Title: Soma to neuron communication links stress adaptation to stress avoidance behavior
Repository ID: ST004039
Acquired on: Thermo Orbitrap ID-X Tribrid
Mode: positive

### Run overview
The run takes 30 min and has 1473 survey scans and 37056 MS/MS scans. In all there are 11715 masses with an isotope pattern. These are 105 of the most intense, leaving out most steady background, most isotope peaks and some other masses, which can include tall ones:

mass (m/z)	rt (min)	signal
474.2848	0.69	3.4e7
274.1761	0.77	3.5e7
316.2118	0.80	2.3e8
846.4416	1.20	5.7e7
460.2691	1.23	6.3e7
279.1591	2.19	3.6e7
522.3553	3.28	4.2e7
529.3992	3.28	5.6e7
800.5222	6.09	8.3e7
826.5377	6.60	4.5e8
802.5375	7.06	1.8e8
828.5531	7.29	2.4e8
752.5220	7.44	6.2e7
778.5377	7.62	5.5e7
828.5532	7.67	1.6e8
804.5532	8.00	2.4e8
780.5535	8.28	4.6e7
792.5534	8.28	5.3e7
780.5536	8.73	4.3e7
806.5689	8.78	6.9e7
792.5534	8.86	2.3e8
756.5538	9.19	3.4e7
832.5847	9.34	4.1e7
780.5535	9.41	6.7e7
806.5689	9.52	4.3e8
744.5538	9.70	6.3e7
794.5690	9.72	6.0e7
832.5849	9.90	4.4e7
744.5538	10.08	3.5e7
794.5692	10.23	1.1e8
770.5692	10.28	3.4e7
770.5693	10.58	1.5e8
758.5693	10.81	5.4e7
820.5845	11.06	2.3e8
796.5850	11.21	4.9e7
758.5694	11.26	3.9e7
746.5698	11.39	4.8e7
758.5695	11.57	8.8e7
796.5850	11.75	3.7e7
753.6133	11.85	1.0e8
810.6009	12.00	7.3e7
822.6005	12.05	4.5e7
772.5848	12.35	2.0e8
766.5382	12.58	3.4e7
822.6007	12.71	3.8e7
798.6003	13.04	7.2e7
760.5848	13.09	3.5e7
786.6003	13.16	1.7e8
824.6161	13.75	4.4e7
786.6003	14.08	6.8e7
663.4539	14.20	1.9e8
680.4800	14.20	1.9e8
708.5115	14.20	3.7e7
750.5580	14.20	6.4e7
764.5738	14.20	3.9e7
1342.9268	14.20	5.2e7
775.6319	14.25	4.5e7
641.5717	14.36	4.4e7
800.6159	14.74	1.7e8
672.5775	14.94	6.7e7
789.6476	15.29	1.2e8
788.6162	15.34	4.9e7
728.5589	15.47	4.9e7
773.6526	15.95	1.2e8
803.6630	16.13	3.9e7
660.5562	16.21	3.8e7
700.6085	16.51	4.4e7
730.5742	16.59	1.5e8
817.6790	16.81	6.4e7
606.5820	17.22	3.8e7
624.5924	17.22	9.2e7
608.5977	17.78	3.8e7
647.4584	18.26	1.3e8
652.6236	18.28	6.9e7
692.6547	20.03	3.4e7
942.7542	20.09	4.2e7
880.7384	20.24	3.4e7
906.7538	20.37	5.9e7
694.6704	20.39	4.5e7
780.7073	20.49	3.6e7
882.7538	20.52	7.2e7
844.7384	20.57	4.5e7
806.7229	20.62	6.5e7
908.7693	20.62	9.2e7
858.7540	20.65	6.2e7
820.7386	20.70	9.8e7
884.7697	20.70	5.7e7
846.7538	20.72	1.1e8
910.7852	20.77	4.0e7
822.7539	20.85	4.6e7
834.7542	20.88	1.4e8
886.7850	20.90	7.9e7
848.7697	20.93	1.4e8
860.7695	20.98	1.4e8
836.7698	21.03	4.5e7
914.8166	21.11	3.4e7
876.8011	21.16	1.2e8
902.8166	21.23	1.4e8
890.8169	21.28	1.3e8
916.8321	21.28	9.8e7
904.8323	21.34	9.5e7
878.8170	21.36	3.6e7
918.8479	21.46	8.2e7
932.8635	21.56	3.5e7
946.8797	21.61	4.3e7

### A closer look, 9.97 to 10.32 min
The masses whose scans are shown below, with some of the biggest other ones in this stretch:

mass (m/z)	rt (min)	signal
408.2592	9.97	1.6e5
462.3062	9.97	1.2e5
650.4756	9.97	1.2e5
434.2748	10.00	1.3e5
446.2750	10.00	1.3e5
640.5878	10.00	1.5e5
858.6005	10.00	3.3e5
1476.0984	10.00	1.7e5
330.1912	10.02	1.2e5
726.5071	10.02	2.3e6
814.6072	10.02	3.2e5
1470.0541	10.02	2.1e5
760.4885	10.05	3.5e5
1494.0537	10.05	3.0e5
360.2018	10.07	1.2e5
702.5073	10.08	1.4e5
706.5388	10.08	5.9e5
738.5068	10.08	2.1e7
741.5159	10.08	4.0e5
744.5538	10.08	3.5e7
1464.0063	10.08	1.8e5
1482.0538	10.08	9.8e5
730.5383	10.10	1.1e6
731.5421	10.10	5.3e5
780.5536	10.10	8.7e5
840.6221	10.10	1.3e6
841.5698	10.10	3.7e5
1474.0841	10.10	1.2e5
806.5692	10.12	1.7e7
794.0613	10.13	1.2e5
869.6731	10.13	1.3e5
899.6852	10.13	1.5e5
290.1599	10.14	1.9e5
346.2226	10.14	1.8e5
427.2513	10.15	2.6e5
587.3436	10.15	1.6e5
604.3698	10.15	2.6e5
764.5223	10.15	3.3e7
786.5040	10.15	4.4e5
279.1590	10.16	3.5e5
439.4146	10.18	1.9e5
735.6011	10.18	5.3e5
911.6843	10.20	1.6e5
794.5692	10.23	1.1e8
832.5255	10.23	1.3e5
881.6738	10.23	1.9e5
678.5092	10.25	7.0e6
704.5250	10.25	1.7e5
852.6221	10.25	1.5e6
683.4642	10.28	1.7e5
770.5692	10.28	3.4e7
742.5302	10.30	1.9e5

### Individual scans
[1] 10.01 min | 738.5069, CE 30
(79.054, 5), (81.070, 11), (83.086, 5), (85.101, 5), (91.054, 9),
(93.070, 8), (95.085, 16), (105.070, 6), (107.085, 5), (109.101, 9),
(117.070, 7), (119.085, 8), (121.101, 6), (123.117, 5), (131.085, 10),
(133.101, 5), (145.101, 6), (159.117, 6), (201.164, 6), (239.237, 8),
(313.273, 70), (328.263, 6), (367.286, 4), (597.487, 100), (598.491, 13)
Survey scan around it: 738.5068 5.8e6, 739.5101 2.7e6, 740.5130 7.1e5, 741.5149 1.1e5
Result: [M+H]+ of PE 36:5, C41H72NO8P (rule-based lipid annotation).
Peak formulas, by exact mass:
- m/z 597.487 C39H65O4+
- m/z 328.263 C22H34NO+
- m/z 313.273 C19H37O3+
- m/z 239.237 C16H31O+
- m/z 201.164 C15H21+
- m/z 159.117 C12H15+
- m/z 145.101 C11H13+
- m/z 133.101 C10H13+
- m/z 131.085 C10H11+
- m/z 123.117 C9H15+
- m/z 121.101 C9H13+
- m/z 119.085 C9H11+
- m/z 117.070 C9H9+
- m/z 109.101 C8H13+
- m/z 107.085 C8H11+
- m/z 105.070 C8H9+
- m/z 95.085 C7H11+
- m/z 93.070 C7H9+
- m/z 91.054 C7H7+
- m/z 85.101 C6H13+
- m/z 83.086 C6H11+
- m/z 81.070 C6H9+
- m/z 79.054 C6H7+

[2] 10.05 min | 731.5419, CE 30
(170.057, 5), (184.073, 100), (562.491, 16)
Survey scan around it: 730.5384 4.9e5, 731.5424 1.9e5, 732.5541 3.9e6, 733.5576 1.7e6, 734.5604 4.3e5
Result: Tentative composition C40H77NO8P+.

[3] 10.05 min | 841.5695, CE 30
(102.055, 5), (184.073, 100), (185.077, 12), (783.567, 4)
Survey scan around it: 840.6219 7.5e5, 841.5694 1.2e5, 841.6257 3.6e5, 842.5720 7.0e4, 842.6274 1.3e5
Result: Tentative composition C45H82N2O10P+. The spectrum may be mixed.
Peak formulas, by exact mass:
- m/z 184.073 C5H15NO4P+
- m/z 102.055 C4H8NO2+

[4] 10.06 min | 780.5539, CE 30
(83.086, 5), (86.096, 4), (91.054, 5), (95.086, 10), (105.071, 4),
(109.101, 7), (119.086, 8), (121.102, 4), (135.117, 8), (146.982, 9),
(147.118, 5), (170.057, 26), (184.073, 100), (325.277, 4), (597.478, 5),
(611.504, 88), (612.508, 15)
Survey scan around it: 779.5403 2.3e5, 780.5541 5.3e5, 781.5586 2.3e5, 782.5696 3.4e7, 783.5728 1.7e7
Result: [M+H]+ of PC 36:5, C44H78NO8P. (p = 0.93).
Peak formulas, by exact mass:
- m/z 611.504 C40H67O4+
- m/z 184.073 C5H15NO4P+
- m/z 170.057 C4H13NO4P+
- m/z 135.117 C10H15+
- m/z 121.102 C9H13+
- m/z 119.086 C9H11+
- m/z 109.101 C8H13+
- m/z 105.071 C8H9+
- m/z 95.086 C7H11+
- m/z 91.054 C7H7+
- m/z 86.096 C5H12N+
- m/z 83.086 C6H11+

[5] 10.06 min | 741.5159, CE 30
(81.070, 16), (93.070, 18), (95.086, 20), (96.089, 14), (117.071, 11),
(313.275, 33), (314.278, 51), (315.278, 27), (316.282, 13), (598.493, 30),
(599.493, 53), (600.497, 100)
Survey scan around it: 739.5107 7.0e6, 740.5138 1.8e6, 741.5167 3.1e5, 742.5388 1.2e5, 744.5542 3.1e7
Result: Losses from the precursor: C2H8NO4P to 600.497. Low-mass fragments fit 95.086 C7H11+, 81.070 C6H9+.

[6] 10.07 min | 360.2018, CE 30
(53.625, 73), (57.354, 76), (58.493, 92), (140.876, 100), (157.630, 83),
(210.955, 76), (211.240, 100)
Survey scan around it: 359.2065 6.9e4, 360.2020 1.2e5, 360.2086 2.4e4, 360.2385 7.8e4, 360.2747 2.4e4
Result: Tentative composition C17H30NO7+. Another ion of the same compound would help confirm this. Some main peaks are unassigned, so the spectrum may be mixed. The spectrum may be mixed.

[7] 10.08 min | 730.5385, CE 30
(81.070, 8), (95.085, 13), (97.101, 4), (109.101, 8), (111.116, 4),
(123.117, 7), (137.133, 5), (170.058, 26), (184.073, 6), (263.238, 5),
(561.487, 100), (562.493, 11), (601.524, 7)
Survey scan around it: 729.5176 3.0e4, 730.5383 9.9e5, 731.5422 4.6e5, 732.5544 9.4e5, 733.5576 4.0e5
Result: C40H77NO8P+; most likely C40H76NO8P as [M+H]+. No structure assigned. (p = 0.98). Class: Glycerophospholipids.
Peak formulas, by exact mass:
- m/z 561.487 C36H65O4+
- m/z 184.073 C5H15NO4P+
- m/z 170.058 C4H13NO4P+
- m/z 137.133 C10H17+
- m/z 123.117 C9H15+
- m/z 111.116 C8H15+
- m/z 109.101 C8H13+
- m/z 97.101 C7H13+
- m/z 95.085 C7H11+
- m/z 81.070 C6H9+
Chance of each structure for C40H76NO8P [M+H]+:
- 0.29 PE-NMe2(18:2(9Z,12Z)/15:0), CCCCCC=CCC=CCCCCCCCC(=O)OCC(COP(=O)(O)OCCN(C)C)OC(=O)CCCCCCCCCCCCCC
- 0.27 PE-NMe2(15:0/18:2(9Z,12Z)), CCCCCC=CCC=CCCCCCCCC(=O)OC(COC(=O)CCCCCCCCCCCCCC)COP(=O)(O)OCCN(C)C
- 0.44 something else

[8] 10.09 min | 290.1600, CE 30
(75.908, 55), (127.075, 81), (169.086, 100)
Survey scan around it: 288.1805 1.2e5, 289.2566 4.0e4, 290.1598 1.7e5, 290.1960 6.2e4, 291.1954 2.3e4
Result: The ion is C13H24NO6+. This scan alone may not settle the call. (p = 0.93).
Peak formulas, by exact mass:
- m/z 169.086 C9H13O3+
- m/z 127.075 C7H11O2+

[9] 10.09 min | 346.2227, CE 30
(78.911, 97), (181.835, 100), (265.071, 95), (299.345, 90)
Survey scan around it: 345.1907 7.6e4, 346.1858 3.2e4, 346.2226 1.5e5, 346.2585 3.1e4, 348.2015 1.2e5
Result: Tentative composition C17H32NO6+. This scan alone may not settle the call. Some main peaks are unassigned, so the spectrum may be mixed.

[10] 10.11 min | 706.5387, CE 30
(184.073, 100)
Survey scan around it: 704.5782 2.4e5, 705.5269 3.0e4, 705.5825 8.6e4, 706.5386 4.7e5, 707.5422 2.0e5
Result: [M+H]+ of PC 30:0, C38H76NO8P (rule-based lipid annotation).
Peak formulas, by exact mass:
- m/z 184.073 C5H15NO4P+

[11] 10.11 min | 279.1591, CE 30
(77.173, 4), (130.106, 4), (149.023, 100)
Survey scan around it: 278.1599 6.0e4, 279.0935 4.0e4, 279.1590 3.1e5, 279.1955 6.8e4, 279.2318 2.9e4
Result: C16H23O4+; most likely C16H22O4 as [M+H]+. No structure assigned. (p = 0.78). Class: Benzene and substituted derivatives. This scan alone may not settle the call.
Peak formulas, by exact mass:
- m/z 149.023 C8H5O3+
Chance of each structure for C16H22O4 [M+H]+:
- 0.29 Dibutyl phthalate, CCCCOC(=O)c1ccccc1C(=O)OCCCC
- 0.14 Diisobutyl phthalate, CC(C)COC(=O)c1ccccc1C(=O)OCC(C)C
- 0.03 Octyl hydrogen phthalate, CCCCCCCCOC(=O)c1ccccc1C(=O)O
- 0.54 something else

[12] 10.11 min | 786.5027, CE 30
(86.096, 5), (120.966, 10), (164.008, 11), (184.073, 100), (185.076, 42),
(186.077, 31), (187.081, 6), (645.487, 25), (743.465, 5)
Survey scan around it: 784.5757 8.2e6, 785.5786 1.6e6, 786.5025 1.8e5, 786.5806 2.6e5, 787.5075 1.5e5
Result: The ion is C43H74NNaO8P+. (p = 0.95) Class: Glycerophospholipids. This scan alone may not settle the call. The spectrum may be mixed.
Peak formulas, by exact mass:
- m/z 645.487 C39H68NO4P+•
- m/z 164.008 C2H8NNaO4P+
- m/z 86.096 C5H12N+

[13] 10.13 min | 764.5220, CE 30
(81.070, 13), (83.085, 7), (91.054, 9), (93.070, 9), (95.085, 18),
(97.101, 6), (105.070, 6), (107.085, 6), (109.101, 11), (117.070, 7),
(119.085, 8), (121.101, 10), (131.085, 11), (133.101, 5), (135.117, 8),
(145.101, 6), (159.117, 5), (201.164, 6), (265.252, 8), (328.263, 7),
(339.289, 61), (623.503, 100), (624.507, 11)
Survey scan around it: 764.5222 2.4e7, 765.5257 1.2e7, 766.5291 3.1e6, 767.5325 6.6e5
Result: phosphatidylethanolamine; PE 38:6; C43H74NO8P; [M+H]+.
Peak formulas, by exact mass:
- m/z 623.503 C41H67O4+
- m/z 339.289 C21H39O3+
- m/z 328.263 C22H34NO+
- m/z 265.252 C18H33O+
- m/z 201.164 C15H21+
- m/z 159.117 C12H15+
- m/z 145.101 C11H13+
- m/z 135.117 C10H15+
- m/z 133.101 C10H13+
- m/z 131.085 C10H11+
- m/z 121.101 C9H13+
- m/z 119.085 C9H11+
- m/z 117.070 C9H9+
- m/z 109.101 C8H13+
- m/z 107.085 C8H11+
- m/z 105.070 C8H9+
- m/z 97.101 C7H13+
- m/z 95.085 C7H11+
- m/z 93.070 C7H9+
- m/z 91.054 C7H7+
- m/z 83.085 C6H11+
- m/z 81.070 C6H9+

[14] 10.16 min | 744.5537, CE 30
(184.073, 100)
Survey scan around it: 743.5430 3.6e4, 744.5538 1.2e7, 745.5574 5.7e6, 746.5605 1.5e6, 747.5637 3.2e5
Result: C41H79NO8P+; most likely C41H78NO8P as [M+H]+. No structure assigned. (p = 1.00). Class: Glycerophospholipids.
Peak formulas, by exact mass:
- m/z 184.073 C5H15NO4P+

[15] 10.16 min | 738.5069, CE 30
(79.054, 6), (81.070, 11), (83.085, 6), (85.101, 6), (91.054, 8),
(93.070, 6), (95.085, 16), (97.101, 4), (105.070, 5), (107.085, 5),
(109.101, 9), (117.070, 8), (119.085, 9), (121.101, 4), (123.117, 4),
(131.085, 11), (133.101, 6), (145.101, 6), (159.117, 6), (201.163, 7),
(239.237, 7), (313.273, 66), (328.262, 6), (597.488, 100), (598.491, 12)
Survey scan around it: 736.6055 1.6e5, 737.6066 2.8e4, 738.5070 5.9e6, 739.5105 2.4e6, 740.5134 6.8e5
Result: PE 36:5, C41H72NO8P, [M+H]+; phosphatidylethanolamine by its class-specific fragments. Only the total of carbons and double bonds is known.
Peak formulas, by exact mass:
- m/z 597.488 C39H65O4+
- m/z 328.262 C22H34NO+
- m/z 313.273 C19H37O3+
- m/z 239.237 C16H31O+
- m/z 201.163 C15H21+
- m/z 159.117 C12H15+
- m/z 145.101 C11H13+
- m/z 133.101 C10H13+
- m/z 131.085 C10H11+
- m/z 123.117 C9H15+
- m/z 121.101 C9H13+
- m/z 119.085 C9H11+
- m/z 117.070 C9H9+
- m/z 109.101 C8H13+
- m/z 107.085 C8H11+
- m/z 105.070 C8H9+
- m/z 97.101 C7H13+
- m/z 95.085 C7H11+
- m/z 93.070 C7H9+
- m/z 91.054 C7H7+
- m/z 85.101 C6H13+
- m/z 83.085 C6H11+
- m/z 81.070 C6H9+
- m/z 79.054 C6H7+

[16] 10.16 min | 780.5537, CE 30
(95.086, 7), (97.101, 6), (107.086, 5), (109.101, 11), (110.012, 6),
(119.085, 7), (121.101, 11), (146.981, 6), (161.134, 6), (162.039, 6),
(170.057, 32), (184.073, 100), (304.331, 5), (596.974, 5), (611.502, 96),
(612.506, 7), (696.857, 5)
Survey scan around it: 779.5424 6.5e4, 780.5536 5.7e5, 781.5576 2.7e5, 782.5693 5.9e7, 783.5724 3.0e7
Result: [M+H]+ of PC 36:5, C44H78NO8P. (p = 0.93).
Peak formulas, by exact mass:
- m/z 611.502 C40H67O4+
- m/z 184.073 C5H15NO4P+
- m/z 170.057 C4H13NO4P+
- m/z 162.039 C5H8NO5+
- m/z 121.101 C9H13+
- m/z 119.085 C9H11+
- m/z 109.101 C8H13+
- m/z 107.086 C8H11+
- m/z 97.101 C7H13+
- m/z 95.086 C7H11+

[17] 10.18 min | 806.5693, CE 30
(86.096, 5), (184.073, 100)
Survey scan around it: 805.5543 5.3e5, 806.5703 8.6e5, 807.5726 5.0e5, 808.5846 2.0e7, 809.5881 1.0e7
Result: [M+H]+ of PC 38:6, C46H80NO8P. (p = 0.96).
Peak formulas, by exact mass:
- m/z 184.073 C5H15NO4P+
- m/z 86.096 C5H12N+

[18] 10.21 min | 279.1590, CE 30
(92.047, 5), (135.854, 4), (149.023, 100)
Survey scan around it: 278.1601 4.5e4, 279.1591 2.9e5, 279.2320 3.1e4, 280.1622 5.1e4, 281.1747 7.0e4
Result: The ion is C16H23O4+. (p = 1.00). Class: Benzene and substituted derivatives.
Peak formulas, by exact mass:
- m/z 149.023 C8H5O3+
Chance of each structure for C16H22O4 [M+H]+:
- 0.19 Diisobutyl phthalate, CC(C)COC(=O)c1ccccc1C(=O)OCC(C)C
- 0.05 Dibutyl phthalate, CCCCOC(=O)c1ccccc1C(=O)OCCCC
- 0.04 Octyl hydrogen phthalate, CCCCCCCCOC(=O)c1ccccc1C(=O)O
- 0.72 something else

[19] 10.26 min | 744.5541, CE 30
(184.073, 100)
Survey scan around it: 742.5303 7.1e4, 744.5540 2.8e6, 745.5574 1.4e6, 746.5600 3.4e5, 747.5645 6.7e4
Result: C41H79NO8P+; most likely C41H78NO8P as [M+H]+. No structure assigned. (p = 1.00). Class: Glycerophospholipids.
Peak formulas, by exact mass:
- m/z 184.073 C5H15NO4P+

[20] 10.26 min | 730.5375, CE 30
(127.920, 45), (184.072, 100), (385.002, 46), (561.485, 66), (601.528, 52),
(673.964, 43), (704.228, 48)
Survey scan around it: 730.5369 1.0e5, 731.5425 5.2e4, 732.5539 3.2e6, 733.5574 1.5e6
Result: [M+H]+ of PC 32:2, C40H76NO8P (rule-based lipid annotation). Sum composition; the individual chains are not resolved.
Peak formulas, by exact mass:
- m/z 184.072 C5H15NO4P+

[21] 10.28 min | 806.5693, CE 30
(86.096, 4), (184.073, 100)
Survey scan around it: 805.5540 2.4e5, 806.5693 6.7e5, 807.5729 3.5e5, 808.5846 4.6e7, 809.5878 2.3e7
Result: [M+H]+ of PC 38:6, C46H80NO8P. (p = 0.96).
Peak formulas, by exact mass:
- m/z 184.073 C5H15NO4P+
- m/z 86.096 C5H12N+

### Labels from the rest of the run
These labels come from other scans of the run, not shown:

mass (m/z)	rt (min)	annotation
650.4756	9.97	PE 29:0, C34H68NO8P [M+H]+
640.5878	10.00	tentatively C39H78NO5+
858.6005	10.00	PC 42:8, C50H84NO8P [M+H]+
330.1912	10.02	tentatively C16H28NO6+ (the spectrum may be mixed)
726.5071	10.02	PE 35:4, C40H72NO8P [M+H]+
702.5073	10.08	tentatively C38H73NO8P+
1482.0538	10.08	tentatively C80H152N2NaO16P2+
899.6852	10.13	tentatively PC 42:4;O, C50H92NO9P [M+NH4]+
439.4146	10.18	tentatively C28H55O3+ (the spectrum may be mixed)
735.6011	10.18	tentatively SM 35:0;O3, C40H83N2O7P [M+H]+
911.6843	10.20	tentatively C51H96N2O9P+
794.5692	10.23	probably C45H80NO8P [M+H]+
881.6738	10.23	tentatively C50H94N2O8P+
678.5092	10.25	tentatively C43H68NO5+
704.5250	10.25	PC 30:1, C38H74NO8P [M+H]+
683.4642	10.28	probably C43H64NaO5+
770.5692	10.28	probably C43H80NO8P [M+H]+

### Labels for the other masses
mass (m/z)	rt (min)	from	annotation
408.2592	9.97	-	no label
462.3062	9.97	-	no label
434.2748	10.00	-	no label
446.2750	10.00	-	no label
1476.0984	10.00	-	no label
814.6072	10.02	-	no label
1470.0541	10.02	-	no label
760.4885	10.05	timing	probably [M+Na]+ of the molecule that gives 738.5068 (PE 36:5)
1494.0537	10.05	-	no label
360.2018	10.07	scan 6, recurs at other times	tentatively C17H30NO7+ (the spectrum may be mixed) (perhaps background, or a peak's tail)
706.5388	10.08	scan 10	PC 30:0, C38H76NO8P [M+H]+
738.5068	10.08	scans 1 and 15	PE 36:5, C41H72NO8P [M+H]+
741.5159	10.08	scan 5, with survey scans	probably an isotope peak of 738.5068
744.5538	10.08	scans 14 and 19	probably C41H78NO8P [M+H]+
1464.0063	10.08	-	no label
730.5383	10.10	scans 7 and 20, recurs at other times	PC 32:2, C40H76NO8P [M+H]+ (perhaps background, or a peak's tail)
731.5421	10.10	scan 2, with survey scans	probably an isotope peak of 730.5383
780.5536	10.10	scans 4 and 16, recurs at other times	PC 36:5, C44H78NO8P [M+H]+ (perhaps background, or a peak's tail)
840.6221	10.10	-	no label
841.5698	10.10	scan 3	tentatively C45H82N2O10P+ (the spectrum may be mixed)
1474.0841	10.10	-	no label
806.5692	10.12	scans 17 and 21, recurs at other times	PC 38:6, C46H80NO8P [M+H]+ (perhaps background, or a peak's tail)
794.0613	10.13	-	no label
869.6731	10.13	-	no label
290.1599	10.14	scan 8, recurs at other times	probably C13H24NO6+ (perhaps background, or a peak's tail)
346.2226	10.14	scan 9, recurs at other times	tentatively C17H32NO6+ (the spectrum may be mixed) (perhaps background, or a peak's tail)
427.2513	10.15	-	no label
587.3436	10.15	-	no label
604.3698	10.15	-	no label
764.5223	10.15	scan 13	PE 38:6, C43H74NO8P [M+H]+
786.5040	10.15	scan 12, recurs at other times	probably C43H74NNaO8P+ (the spectrum may be mixed) (perhaps background, or a peak's tail)
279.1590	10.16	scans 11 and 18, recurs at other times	probably C16H22O4 [M+H]+ (perhaps background, or a peak's tail)
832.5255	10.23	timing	probably [M+K]+ of the molecule that gives 794.5692 (C45H80NO8P)
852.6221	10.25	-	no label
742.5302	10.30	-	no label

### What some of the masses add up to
- At 10.08 min, 2 masses probably come from one molecule, PE 36:5 (C41H72NO8P): 738.5068 [M+H]+ and 760.4885 [M+Na]+.
- At 10.23 min, 2 masses probably come from one molecule, C45H80NO8P: 794.5692 [M+H]+ and 832.5255 [M+K]+.